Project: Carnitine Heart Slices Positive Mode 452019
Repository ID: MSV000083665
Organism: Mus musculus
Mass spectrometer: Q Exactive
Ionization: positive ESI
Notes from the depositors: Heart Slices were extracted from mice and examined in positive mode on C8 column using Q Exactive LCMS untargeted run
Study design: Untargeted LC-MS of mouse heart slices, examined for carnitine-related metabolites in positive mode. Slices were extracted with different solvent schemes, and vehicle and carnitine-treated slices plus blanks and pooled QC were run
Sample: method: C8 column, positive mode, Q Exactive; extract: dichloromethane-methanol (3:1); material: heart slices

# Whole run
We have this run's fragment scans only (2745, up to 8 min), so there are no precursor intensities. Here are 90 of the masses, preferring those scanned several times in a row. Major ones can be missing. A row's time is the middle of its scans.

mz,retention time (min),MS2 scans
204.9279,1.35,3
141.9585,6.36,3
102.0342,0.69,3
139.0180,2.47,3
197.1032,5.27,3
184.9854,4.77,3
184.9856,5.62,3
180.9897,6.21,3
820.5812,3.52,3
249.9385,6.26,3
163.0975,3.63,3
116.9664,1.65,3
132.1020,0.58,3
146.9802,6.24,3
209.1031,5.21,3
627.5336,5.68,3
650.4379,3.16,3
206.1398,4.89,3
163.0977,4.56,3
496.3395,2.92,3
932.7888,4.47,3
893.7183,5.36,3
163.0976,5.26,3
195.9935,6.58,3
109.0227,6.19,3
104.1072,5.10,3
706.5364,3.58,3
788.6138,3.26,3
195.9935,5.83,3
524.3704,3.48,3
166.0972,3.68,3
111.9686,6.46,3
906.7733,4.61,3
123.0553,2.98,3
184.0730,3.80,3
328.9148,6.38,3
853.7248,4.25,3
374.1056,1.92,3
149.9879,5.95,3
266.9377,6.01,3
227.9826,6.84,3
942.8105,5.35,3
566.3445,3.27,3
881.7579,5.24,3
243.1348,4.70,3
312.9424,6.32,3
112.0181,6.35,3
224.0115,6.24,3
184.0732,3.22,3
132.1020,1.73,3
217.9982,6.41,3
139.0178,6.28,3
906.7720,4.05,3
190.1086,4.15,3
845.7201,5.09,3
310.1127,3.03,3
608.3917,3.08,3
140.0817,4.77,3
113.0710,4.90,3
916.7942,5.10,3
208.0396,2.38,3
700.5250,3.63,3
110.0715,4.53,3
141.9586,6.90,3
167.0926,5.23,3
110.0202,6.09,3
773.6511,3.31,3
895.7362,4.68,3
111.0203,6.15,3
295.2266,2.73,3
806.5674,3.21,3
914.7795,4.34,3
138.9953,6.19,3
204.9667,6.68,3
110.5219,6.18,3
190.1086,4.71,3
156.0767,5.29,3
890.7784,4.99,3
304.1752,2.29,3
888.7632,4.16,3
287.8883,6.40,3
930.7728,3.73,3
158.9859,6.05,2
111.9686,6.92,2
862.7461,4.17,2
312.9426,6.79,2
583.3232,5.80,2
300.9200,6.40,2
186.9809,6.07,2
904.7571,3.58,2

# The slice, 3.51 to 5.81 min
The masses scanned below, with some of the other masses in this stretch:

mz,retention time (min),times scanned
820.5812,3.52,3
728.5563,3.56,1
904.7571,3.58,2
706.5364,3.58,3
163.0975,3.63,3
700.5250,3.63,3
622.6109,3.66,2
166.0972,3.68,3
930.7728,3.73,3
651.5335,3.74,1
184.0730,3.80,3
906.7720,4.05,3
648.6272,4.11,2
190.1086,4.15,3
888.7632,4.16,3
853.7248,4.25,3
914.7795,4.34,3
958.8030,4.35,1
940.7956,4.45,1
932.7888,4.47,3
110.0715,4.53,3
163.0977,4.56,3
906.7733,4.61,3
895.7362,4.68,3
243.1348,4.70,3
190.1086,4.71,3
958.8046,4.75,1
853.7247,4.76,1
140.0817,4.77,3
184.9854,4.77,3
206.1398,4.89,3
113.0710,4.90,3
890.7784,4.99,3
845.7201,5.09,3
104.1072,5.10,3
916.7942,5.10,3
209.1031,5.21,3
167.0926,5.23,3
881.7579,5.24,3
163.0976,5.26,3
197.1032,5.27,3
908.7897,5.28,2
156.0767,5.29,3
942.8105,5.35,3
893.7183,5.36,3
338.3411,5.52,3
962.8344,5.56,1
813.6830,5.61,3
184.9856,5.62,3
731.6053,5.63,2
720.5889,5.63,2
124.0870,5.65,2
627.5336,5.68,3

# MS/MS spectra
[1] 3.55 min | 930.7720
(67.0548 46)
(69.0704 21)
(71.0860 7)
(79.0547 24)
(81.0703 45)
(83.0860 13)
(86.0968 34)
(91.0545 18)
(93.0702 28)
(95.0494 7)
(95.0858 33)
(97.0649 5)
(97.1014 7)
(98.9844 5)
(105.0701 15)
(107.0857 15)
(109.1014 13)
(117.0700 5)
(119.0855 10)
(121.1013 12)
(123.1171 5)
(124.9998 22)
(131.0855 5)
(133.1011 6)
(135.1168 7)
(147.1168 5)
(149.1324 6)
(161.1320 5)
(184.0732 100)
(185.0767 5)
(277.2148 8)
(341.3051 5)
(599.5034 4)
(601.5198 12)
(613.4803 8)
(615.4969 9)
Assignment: Low-mass fragments fit 149.1324 C11H17+, 147.1168 C11H15+, 135.1168 C10H15+, 133.1011 C10H13+, 131.0855 C10H11+, 123.1171 C9H15+, 121.1013 C9H13+, 119.0855 C9H11+, 117.0700 C9H9+, 109.1014 C8H13+, 107.0857 C8H11+, 105.0701 C8H9+, 97.1014 C7H13+, 95.0858 C7H11+, 95.0494 C6H7O+, 93.0702 C7H9+, 91.0545 C7H7+, 86.0968 C5H12N+, 83.0860 C6H11+, 81.0703 C6H9+, 79.0547 C6H7+, 71.0860 C5H11+, 69.0704 C5H9+, 67.0548 C5H7+. Often a marker: 91.0545 (benzyl or tropylium); isomers are possible.

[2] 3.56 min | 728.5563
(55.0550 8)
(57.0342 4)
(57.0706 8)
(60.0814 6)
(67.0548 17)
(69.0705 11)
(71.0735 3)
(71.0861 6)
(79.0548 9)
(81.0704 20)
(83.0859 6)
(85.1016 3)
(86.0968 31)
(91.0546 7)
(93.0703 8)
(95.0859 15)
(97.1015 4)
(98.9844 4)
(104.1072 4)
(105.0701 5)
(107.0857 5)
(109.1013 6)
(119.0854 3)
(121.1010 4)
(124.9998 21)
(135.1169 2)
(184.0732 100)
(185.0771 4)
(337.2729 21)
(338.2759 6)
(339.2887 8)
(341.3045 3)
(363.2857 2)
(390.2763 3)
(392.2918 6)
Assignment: Tentative composition C41H79NO7P+. Estimated probability 0.84.
Peaks: m/z 55.0550 C4H7+; m/z 57.0706 C4H9+; m/z 60.0814 C3H10N+; m/z 67.0548 C5H7+; m/z 69.0705 C5H9+; m/z 71.0861 C5H11+; m/z 79.0548 C6H7+; m/z 81.0704 C6H9+; m/z 83.0859 C6H11+; m/z 86.0968 C5H12N+; m/z 91.0546 C7H7+; m/z 93.0703 C7H9+; m/z 95.0859 C7H11+; m/z 105.0701 C8H9+; m/z 107.0857 C8H11+; m/z 109.1013 C8H13+; m/z 121.1010 C9H13+; m/z 124.9998 C2H6O4P+; m/z 184.0732 C5H15NO4P+; m/z 337.2729 C21H37O3+; m/z 339.2887 C21H39O3+; m/z 392.2918 C20H43NO4P+

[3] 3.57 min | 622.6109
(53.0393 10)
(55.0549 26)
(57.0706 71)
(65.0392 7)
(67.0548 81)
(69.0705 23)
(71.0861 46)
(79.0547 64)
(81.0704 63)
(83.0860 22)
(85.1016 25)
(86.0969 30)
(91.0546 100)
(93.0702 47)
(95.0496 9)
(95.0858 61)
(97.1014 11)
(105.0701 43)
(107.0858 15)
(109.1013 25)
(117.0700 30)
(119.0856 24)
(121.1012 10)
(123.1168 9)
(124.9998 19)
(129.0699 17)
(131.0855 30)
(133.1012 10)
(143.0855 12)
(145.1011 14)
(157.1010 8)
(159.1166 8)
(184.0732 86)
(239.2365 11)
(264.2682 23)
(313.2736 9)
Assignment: Low-mass fragments fit 159.1166 C12H15+, 157.1010 C12H13+, 145.1011 C11H13+, 143.0855 C11H11+, 133.1012 C10H13+, 131.0855 C10H11+, 129.0699 C10H9+, 123.1168 C9H15+, 121.1012 C9H13+, 119.0856 C9H11+, 117.0700 C9H9+, 109.1013 C8H13+, 107.0858 C8H11+, 105.0701 C8H9+, 97.1014 C7H13+, 95.0858 C7H11+, 95.0496 C6H7O+, 93.0702 C7H9+, 91.0546 C7H7+, 86.0969 C5H12N+, 85.1016 C6H13+, 83.0860 C6H11+, 81.0704 C6H9+, 79.0547 C6H7+, 71.0861 C5H11+, 69.0705 C5H9+, 67.0548 C5H7+, 65.0392 C5H5+, 57.0706 C4H9+, 55.0549 C4H7+, 53.0393 C4H5+. Often a marker: 91.0546 (benzyl or tropylium); isomers are possible.

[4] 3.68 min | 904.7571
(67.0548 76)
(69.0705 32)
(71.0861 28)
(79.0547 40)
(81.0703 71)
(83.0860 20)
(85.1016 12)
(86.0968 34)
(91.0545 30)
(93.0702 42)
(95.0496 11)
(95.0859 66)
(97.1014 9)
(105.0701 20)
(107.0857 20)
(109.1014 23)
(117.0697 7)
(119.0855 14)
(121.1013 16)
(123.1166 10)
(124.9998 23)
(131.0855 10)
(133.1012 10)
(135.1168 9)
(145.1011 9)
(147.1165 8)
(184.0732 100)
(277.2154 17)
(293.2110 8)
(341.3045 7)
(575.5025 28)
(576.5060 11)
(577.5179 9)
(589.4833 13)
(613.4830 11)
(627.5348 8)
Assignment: Low-mass fragments fit 147.1165 C11H15+, 145.1011 C11H13+, 135.1168 C10H15+, 133.1012 C10H13+, 131.0855 C10H11+, 123.1166 C9H15+, 121.1013 C9H13+, 119.0855 C9H11+, 117.0697 C9H9+, 109.1014 C8H13+, 107.0857 C8H11+, 105.0701 C8H9+, 97.1014 C7H13+, 95.0859 C7H11+, 95.0496 C6H7O+, 93.0702 C7H9+, 91.0545 C7H7+, 86.0968 C5H12N+, 85.1016 C6H13+, 83.0860 C6H11+, 81.0703 C6H9+, 79.0547 C6H7+, 71.0861 C5H11+, 69.0705 C5H9+, 67.0548 C5H7+. Often a marker: 91.0545 (benzyl or tropylium); isomers are possible.

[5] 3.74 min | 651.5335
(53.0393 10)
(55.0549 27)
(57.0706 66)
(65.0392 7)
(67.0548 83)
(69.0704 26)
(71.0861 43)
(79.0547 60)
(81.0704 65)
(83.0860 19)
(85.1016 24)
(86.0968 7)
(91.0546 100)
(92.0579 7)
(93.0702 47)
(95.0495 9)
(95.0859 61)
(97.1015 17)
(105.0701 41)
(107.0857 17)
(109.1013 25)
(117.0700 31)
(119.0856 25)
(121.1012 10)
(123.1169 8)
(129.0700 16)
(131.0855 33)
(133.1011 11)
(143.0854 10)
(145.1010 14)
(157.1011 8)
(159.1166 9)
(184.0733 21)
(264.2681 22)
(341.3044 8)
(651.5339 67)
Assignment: Tentative composition C43H71O4+.
Peaks: m/z 53.0393 C4H5+; m/z 55.0549 C4H7+; m/z 57.0706 C4H9+; m/z 65.0392 C5H5+; m/z 67.0548 C5H7+; m/z 69.0704 C5H9+; m/z 71.0861 C5H11+; m/z 79.0547 C6H7+; m/z 81.0704 C6H9+; m/z 83.0860 C6H11+; m/z 85.1016 C6H13+; m/z 91.0546 C7H7+; m/z 93.0702 C7H9+; m/z 95.0495 C6H7O+; m/z 95.0859 C7H11+; m/z 97.1015 C7H13+; m/z 105.0701 C8H9+; m/z 107.0857 C8H11+; m/z 109.1013 C8H13+; m/z 117.0700 C9H9+; m/z 119.0856 C9H11+; m/z 121.1012 C9H13+; m/z 123.1169 C9H15+; m/z 129.0700 C10H9+; m/z 131.0855 C10H11+; m/z 133.1011 C10H13+; m/z 143.0854 C11H11+; m/z 145.1010 C11H13+; m/z 157.1011 C12H13+; m/z 159.1166 C12H15+; m/z 341.3044 C21H41O3+; m/z 651.5339 precursor

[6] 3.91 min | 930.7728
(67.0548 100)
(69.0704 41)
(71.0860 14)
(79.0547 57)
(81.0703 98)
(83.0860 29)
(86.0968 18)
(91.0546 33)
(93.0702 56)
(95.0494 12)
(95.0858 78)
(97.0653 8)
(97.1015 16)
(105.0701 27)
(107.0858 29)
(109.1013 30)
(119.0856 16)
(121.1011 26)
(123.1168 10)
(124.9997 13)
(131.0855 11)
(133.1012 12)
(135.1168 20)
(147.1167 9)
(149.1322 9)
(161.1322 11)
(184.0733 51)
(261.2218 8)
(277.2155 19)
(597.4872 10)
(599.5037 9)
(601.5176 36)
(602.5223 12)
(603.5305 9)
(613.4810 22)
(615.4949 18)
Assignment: Low-mass fragments fit 161.1322 C12H17+, 149.1322 C11H17+, 147.1167 C11H15+, 135.1168 C10H15+, 133.1012 C10H13+, 131.0855 C10H11+, 123.1168 C9H15+, 121.1011 C9H13+, 119.0856 C9H11+, 109.1013 C8H13+, 107.0858 C8H11+, 105.0701 C8H9+, 97.1015 C7H13+, 97.0653 C6H9O+, 95.0858 C7H11+, 95.0494 C6H7O+, 93.0702 C7H9+, 91.0546 C7H7+, 86.0968 C5H12N+, 83.0860 C6H11+, 81.0703 C6H9+, 79.0547 C6H7+, 71.0860 C5H11+, 69.0704 C5H9+, 67.0548 C5H7+. Often a marker: 91.0546 (benzyl or tropylium); isomers are possible.

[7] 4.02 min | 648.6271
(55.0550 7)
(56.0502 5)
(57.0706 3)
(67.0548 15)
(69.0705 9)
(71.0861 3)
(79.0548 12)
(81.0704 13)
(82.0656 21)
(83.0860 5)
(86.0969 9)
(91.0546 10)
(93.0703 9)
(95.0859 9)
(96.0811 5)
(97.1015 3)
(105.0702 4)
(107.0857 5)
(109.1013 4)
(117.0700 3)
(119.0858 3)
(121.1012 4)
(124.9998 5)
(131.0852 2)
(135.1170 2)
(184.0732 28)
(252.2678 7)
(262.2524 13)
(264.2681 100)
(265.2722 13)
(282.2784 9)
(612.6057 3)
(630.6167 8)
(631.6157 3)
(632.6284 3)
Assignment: The fragments point to ceramide: Cer 18:1;O2/24:1, C42H81NO3, [M+H]+.
Peaks: m/z 55.0550 C4H7+; m/z 56.0502 C3H6N+; m/z 67.0548 C5H7+; m/z 69.0705 C5H9+; m/z 79.0548 C6H7+; m/z 81.0704 C6H9+; m/z 82.0656 C5H8N+; m/z 83.0860 C6H11+; m/z 91.0546 C7H7+; m/z 93.0703 C7H9+; m/z 95.0859 C7H11+; m/z 96.0811 C6H10N+; m/z 105.0702 C8H9+; m/z 107.0857 C8H11+; m/z 262.2524 C18H32N+; m/z 264.2681 C18H34N+

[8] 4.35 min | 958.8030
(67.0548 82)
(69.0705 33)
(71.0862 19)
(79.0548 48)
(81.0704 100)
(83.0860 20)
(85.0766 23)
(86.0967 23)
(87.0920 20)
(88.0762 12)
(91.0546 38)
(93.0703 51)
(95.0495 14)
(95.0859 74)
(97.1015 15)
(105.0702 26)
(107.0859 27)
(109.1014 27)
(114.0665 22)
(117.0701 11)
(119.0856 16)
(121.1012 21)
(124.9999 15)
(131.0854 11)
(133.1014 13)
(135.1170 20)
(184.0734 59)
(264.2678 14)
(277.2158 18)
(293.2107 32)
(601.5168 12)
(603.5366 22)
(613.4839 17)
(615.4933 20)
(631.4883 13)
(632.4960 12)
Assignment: Low-mass fragments fit 135.1170 C10H15+, 133.1014 C10H13+, 131.0854 C10H11+, 121.1012 C9H13+, 119.0856 C9H11+, 117.0701 C9H9+, 114.0665 C4H8N3O+, 109.1014 C8H13+, 107.0859 C8H11+, 105.0702 C8H9+, 97.1015 C7H13+, 95.0859 C7H11+, 95.0495 C6H7O+, 93.0703 C7H9+, 91.0546 C7H7+, 88.0762 C4H10NO+, 87.0920 C4H11N2+, 86.0967 C5H12N+, 85.0766 C4H9N2+, 83.0860 C6H11+, 81.0704 C6H9+, 79.0548 C6H7+, 71.0862 C5H11+, 69.0705 C5H9+, 67.0548 C5H7+. Often a marker: 91.0546 (benzyl or tropylium); isomers are possible.

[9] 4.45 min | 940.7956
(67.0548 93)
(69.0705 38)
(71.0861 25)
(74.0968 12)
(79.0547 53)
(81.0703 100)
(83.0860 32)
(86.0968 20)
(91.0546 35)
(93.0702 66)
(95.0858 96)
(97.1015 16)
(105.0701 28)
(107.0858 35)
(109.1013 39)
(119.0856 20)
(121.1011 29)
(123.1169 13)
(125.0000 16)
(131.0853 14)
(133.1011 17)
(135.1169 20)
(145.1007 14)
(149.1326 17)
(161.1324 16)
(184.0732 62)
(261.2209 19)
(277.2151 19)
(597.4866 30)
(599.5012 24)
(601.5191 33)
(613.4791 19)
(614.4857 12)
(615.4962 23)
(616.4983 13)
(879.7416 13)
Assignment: Low-mass fragments fit 161.1324 C12H17+, 149.1326 C11H17+, 135.1169 C10H15+, 133.1011 C10H13+, 131.0853 C10H11+, 123.1169 C9H15+, 121.1011 C9H13+, 119.0856 C9H11+, 109.1013 C8H13+, 107.0858 C8H11+, 105.0701 C8H9+, 97.1015 C7H13+, 95.0858 C7H11+, 93.0702 C7H9+, 91.0546 C7H7+, 86.0968 C5H12N+, 83.0860 C6H11+, 81.0703 C6H9+, 79.0547 C6H7+, 74.0968 C4H12N+, 71.0861 C5H11+, 69.0705 C5H9+, 67.0548 C5H7+. Often a marker: 91.0546 (benzyl or tropylium); isomers are possible.

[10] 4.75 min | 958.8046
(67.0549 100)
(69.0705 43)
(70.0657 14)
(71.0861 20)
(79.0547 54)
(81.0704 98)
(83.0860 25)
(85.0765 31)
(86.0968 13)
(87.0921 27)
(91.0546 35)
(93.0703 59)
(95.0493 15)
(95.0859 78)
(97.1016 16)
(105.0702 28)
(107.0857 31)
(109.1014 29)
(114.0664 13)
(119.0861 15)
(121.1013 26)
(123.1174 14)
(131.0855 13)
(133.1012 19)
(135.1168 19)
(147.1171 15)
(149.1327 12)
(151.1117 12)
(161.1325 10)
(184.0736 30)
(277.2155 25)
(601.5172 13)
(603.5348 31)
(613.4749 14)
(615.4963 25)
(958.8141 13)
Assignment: Low-mass fragments fit 161.1325 C12H17+, 149.1327 C11H17+, 147.1171 C11H15+, 135.1168 C10H15+, 133.1012 C10H13+, 131.0855 C10H11+, 123.1174 C9H15+, 121.1013 C9H13+, 119.0861 C9H11+, 114.0664 C4H8N3O+, 109.1014 C8H13+, 107.0857 C8H11+, 105.0702 C8H9+, 97.1016 C7H13+, 95.0859 C7H11+, 95.0493 C6H7O+, 93.0703 C7H9+, 91.0546 C7H7+, 87.0921 C4H11N2+, 86.0968 C5H12N+, 85.0765 C4H9N2+, 83.0860 C6H11+, 81.0704 C6H9+, 79.0547 C6H7+, 71.0861 C5H11+, 70.0657 C4H8N+, 69.0705 C5H9+, 67.0549 C5H7+. Often a marker: 91.0546 (benzyl or tropylium); isomers are possible.

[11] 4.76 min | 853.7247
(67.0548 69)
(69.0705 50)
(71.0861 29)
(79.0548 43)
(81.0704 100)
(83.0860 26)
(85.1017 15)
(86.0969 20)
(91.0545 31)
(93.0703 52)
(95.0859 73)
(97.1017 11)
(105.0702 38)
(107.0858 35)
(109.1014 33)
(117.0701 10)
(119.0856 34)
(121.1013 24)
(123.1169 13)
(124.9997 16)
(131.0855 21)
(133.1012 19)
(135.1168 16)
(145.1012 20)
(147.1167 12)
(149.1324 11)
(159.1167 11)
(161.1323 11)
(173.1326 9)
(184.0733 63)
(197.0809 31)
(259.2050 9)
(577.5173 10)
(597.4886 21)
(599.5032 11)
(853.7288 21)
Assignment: Low-mass fragments fit 173.1326 C13H17+, 161.1323 C12H17+, 159.1167 C12H15+, 149.1324 C11H17+, 147.1167 C11H15+, 145.1012 C11H13+, 135.1168 C10H15+, 133.1012 C10H13+, 131.0855 C10H11+, 123.1169 C9H15+, 121.1013 C9H13+, 119.0856 C9H11+, 117.0701 C9H9+, 109.1014 C8H13+, 107.0858 C8H11+, 105.0702 C8H9+, 97.1017 C7H13+, 95.0859 C7H11+, 93.0703 C7H9+, 91.0545 C7H7+, 86.0969 C5H12N+, 85.1017 C6H13+, 83.0860 C6H11+, 81.0704 C6H9+, 79.0548 C6H7+, 71.0861 C5H11+, 69.0705 C5H9+, 67.0548 C5H7+. Often a marker: 91.0545 (benzyl or tropylium); isomers are possible.

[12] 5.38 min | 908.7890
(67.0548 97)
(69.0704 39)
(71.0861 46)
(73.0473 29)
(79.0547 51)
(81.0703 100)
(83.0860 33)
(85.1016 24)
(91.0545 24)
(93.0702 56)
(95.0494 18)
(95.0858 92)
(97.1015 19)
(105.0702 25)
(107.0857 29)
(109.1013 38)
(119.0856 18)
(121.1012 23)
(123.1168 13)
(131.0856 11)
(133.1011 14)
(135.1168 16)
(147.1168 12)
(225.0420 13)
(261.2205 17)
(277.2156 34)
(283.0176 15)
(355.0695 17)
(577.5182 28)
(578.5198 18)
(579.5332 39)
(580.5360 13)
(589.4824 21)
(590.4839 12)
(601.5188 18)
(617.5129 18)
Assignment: Low-mass fragments fit 147.1168 C11H15+, 135.1168 C10H15+, 133.1011 C10H13+, 131.0856 C10H11+, 123.1168 C9H15+, 121.1012 C9H13+, 119.0856 C9H11+, 109.1013 C8H13+, 107.0857 C8H11+, 105.0702 C8H9+, 97.1015 C7H13+, 95.0858 C7H11+, 95.0494 C6H7O+, 93.0702 C7H9+, 91.0545 C7H7+, 85.1016 C6H13+, 83.0860 C6H11+, 81.0703 C6H9+, 79.0547 C6H7+, 71.0861 C5H11+, 69.0704 C5H9+, 67.0548 C5H7+. Often a marker: 91.0545 (benzyl or tropylium); isomers are possible.

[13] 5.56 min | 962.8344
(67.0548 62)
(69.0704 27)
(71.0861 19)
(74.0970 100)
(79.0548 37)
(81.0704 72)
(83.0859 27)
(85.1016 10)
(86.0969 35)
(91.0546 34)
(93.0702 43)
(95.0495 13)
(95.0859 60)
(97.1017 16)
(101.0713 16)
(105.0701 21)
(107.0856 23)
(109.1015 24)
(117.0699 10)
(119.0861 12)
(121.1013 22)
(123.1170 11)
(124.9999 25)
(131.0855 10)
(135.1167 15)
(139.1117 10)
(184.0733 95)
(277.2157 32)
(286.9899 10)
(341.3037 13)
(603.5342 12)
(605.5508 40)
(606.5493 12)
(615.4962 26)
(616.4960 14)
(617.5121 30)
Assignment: Low-mass fragments fit 135.1167 C10H15+, 131.0855 C10H11+, 123.1170 C9H15+, 121.1013 C9H13+, 119.0861 C9H11+, 117.0699 C9H9+, 109.1015 C8H13+, 107.0856 C8H11+, 105.0701 C8H9+, 101.0713 C4H9N2O+, 97.1017 C7H13+, 95.0859 C7H11+, 95.0495 C6H7O+, 93.0702 C7H9+, 91.0546 C7H7+, 86.0969 C5H12N+, 85.1016 C6H13+, 83.0859 C6H11+, 81.0704 C6H9+, 79.0548 C6H7+, 74.0970 C4H12N+, 71.0861 C5H11+, 69.0704 C5H9+, 67.0548 C5H7+. Often a marker: 91.0546 (benzyl or tropylium); isomers are possible.

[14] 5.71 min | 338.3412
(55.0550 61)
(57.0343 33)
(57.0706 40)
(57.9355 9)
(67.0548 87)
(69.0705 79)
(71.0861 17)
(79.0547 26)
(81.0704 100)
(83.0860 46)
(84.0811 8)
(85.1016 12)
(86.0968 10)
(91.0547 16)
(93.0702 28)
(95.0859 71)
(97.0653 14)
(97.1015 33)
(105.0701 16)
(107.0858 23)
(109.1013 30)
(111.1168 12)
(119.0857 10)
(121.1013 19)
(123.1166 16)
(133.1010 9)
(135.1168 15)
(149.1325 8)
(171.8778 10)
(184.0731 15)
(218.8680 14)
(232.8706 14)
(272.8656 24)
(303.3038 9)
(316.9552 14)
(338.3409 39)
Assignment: Composition C22H44NO+; not identified further. Estimated probability 1.00.
Peaks: m/z 55.0550 C4H7+; m/z 57.0343 C3H5O+; m/z 57.0706 C4H9+; m/z 67.0548 C5H7+; m/z 69.0705 C5H9+; m/z 71.0861 C5H11+; m/z 79.0547 C6H7+; m/z 81.0704 C6H9+; m/z 83.0860 C6H11+; m/z 85.1016 C6H13+; m/z 91.0547 C7H7+; m/z 93.0702 C7H9+; m/z 95.0859 C7H11+; m/z 97.0653 C6H9O+; m/z 97.1015 C7H13+; m/z 105.0701 C8H9+; m/z 107.0858 C8H11+; m/z 109.1013 C8H13+; m/z 111.1168 C8H15+; m/z 119.0857 C9H11+; m/z 121.1013 C9H13+; m/z 123.1166 C9H15+; m/z 133.1010 C10H13+; m/z 135.1168 C10H15+; m/z 149.1325 C11H17+; m/z 338.3409 precursor

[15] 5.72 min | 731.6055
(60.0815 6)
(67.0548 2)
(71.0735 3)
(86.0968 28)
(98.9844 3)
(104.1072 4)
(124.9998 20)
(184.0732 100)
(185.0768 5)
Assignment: SM 36:1;O2, C41H83N2O6P, [M+H]+; sphingomyelin by its class-specific fragments.
Peaks: m/z 60.0815 C3H10N+; m/z 86.0968 C5H12N+; m/z 124.9998 C2H6O4P+; m/z 184.0732 C5H15NO4P+

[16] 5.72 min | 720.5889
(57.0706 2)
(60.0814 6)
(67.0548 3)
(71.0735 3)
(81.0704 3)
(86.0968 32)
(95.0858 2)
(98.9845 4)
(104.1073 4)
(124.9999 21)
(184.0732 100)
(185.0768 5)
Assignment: Lipid: PC O-32:0 (C40H82NO7P, [M+H]+). Sum composition; the individual chains are not resolved.
Peaks: m/z 60.0814 C3H10N+; m/z 86.0968 C5H12N+; m/z 124.9999 C2H6O4P+; m/z 184.0732 C5H15NO4P+

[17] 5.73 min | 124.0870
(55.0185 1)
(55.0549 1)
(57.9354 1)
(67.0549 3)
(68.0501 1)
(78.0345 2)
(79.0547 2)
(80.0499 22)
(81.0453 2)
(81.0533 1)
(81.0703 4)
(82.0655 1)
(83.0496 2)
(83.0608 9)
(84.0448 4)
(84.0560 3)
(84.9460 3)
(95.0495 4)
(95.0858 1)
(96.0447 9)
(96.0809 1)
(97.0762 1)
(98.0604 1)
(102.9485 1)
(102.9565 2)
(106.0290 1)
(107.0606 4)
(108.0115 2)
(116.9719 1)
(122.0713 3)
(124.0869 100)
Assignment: Composition C6H10N3+; not identified further. Estimated probability 1.00.
Peaks: m/z 55.0549 C4H7+ (loss of C2H3N3); m/z 67.0549 C5H7+ (loss of CH3N3); m/z 78.0345 C5H4N+ (loss of CH6N2); m/z 80.0499 C5H6N+ (loss of CH4N2); m/z 81.0453 C4H5N2+ (loss of C2H5N); m/z 83.0608 C4H7N2+ (loss of C2H3N); m/z 84.0560 C3H6N3+ (loss of C3H4); m/z 107.0606 C6H7N2+ (loss of NH3); m/z 124.0869 precursor

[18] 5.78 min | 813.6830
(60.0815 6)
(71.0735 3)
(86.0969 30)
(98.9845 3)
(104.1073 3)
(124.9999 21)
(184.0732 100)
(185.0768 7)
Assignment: Fragments are those of a sphingomyelin. Mass fits SM 42:2;O2, C47H93N2O6P, as [M+H]+.
Peaks: m/z 60.0815 C3H10N+; m/z 86.0969 C5H12N+; m/z 124.9999 C2H6O4P+; m/z 184.0732 C5H15NO4P+

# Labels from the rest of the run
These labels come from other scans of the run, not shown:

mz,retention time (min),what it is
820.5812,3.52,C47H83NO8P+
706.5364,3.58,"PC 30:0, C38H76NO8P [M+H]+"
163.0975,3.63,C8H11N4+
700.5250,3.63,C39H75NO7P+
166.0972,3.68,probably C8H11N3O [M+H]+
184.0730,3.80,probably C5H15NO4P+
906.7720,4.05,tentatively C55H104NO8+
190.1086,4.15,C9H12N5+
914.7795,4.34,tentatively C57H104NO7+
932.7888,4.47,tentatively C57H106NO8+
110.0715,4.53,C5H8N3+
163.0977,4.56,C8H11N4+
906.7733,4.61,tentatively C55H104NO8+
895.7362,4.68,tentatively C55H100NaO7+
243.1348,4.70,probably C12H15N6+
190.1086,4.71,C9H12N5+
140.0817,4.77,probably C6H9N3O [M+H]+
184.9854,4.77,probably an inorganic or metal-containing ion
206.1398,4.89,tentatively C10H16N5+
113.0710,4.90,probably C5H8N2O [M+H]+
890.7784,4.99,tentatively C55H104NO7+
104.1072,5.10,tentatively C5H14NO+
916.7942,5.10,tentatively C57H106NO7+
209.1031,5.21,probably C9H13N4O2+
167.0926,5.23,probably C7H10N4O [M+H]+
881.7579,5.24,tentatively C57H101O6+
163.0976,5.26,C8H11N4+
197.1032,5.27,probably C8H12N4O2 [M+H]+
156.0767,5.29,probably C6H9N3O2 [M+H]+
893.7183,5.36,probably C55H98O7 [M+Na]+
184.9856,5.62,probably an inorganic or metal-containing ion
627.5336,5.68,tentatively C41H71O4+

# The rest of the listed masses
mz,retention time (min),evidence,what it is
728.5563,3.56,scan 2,tentatively C41H79NO7P+
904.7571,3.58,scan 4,unknown
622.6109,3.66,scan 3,unknown
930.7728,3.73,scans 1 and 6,unknown
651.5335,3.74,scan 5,tentatively C43H71O4+
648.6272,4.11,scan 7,"Cer 18:1;O2/24:1, C42H81NO3 [M+H]+"
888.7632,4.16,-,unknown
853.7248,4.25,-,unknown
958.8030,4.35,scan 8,unknown
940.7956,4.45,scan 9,unknown
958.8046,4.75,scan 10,unknown
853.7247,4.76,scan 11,unknown
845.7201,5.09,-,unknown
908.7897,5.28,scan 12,unknown
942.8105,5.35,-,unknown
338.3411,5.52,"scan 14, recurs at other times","C22H44NO+ (perhaps background, or a peak's tail)"
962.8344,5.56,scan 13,unknown
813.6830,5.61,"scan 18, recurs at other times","SM 42:2;O2, C47H93N2O6P [M+H]+ (perhaps background, or a peak's tail)"
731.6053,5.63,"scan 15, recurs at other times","SM 36:1;O2, C41H83N2O6P [M+H]+ (perhaps background, or a peak's tail)"
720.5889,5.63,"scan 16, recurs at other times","PC O-32:0, C40H82NO7P [M+H]+ (perhaps background, or a peak's tail)"
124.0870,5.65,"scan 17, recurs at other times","C6H10N3+ (perhaps background, or a peak's tail)"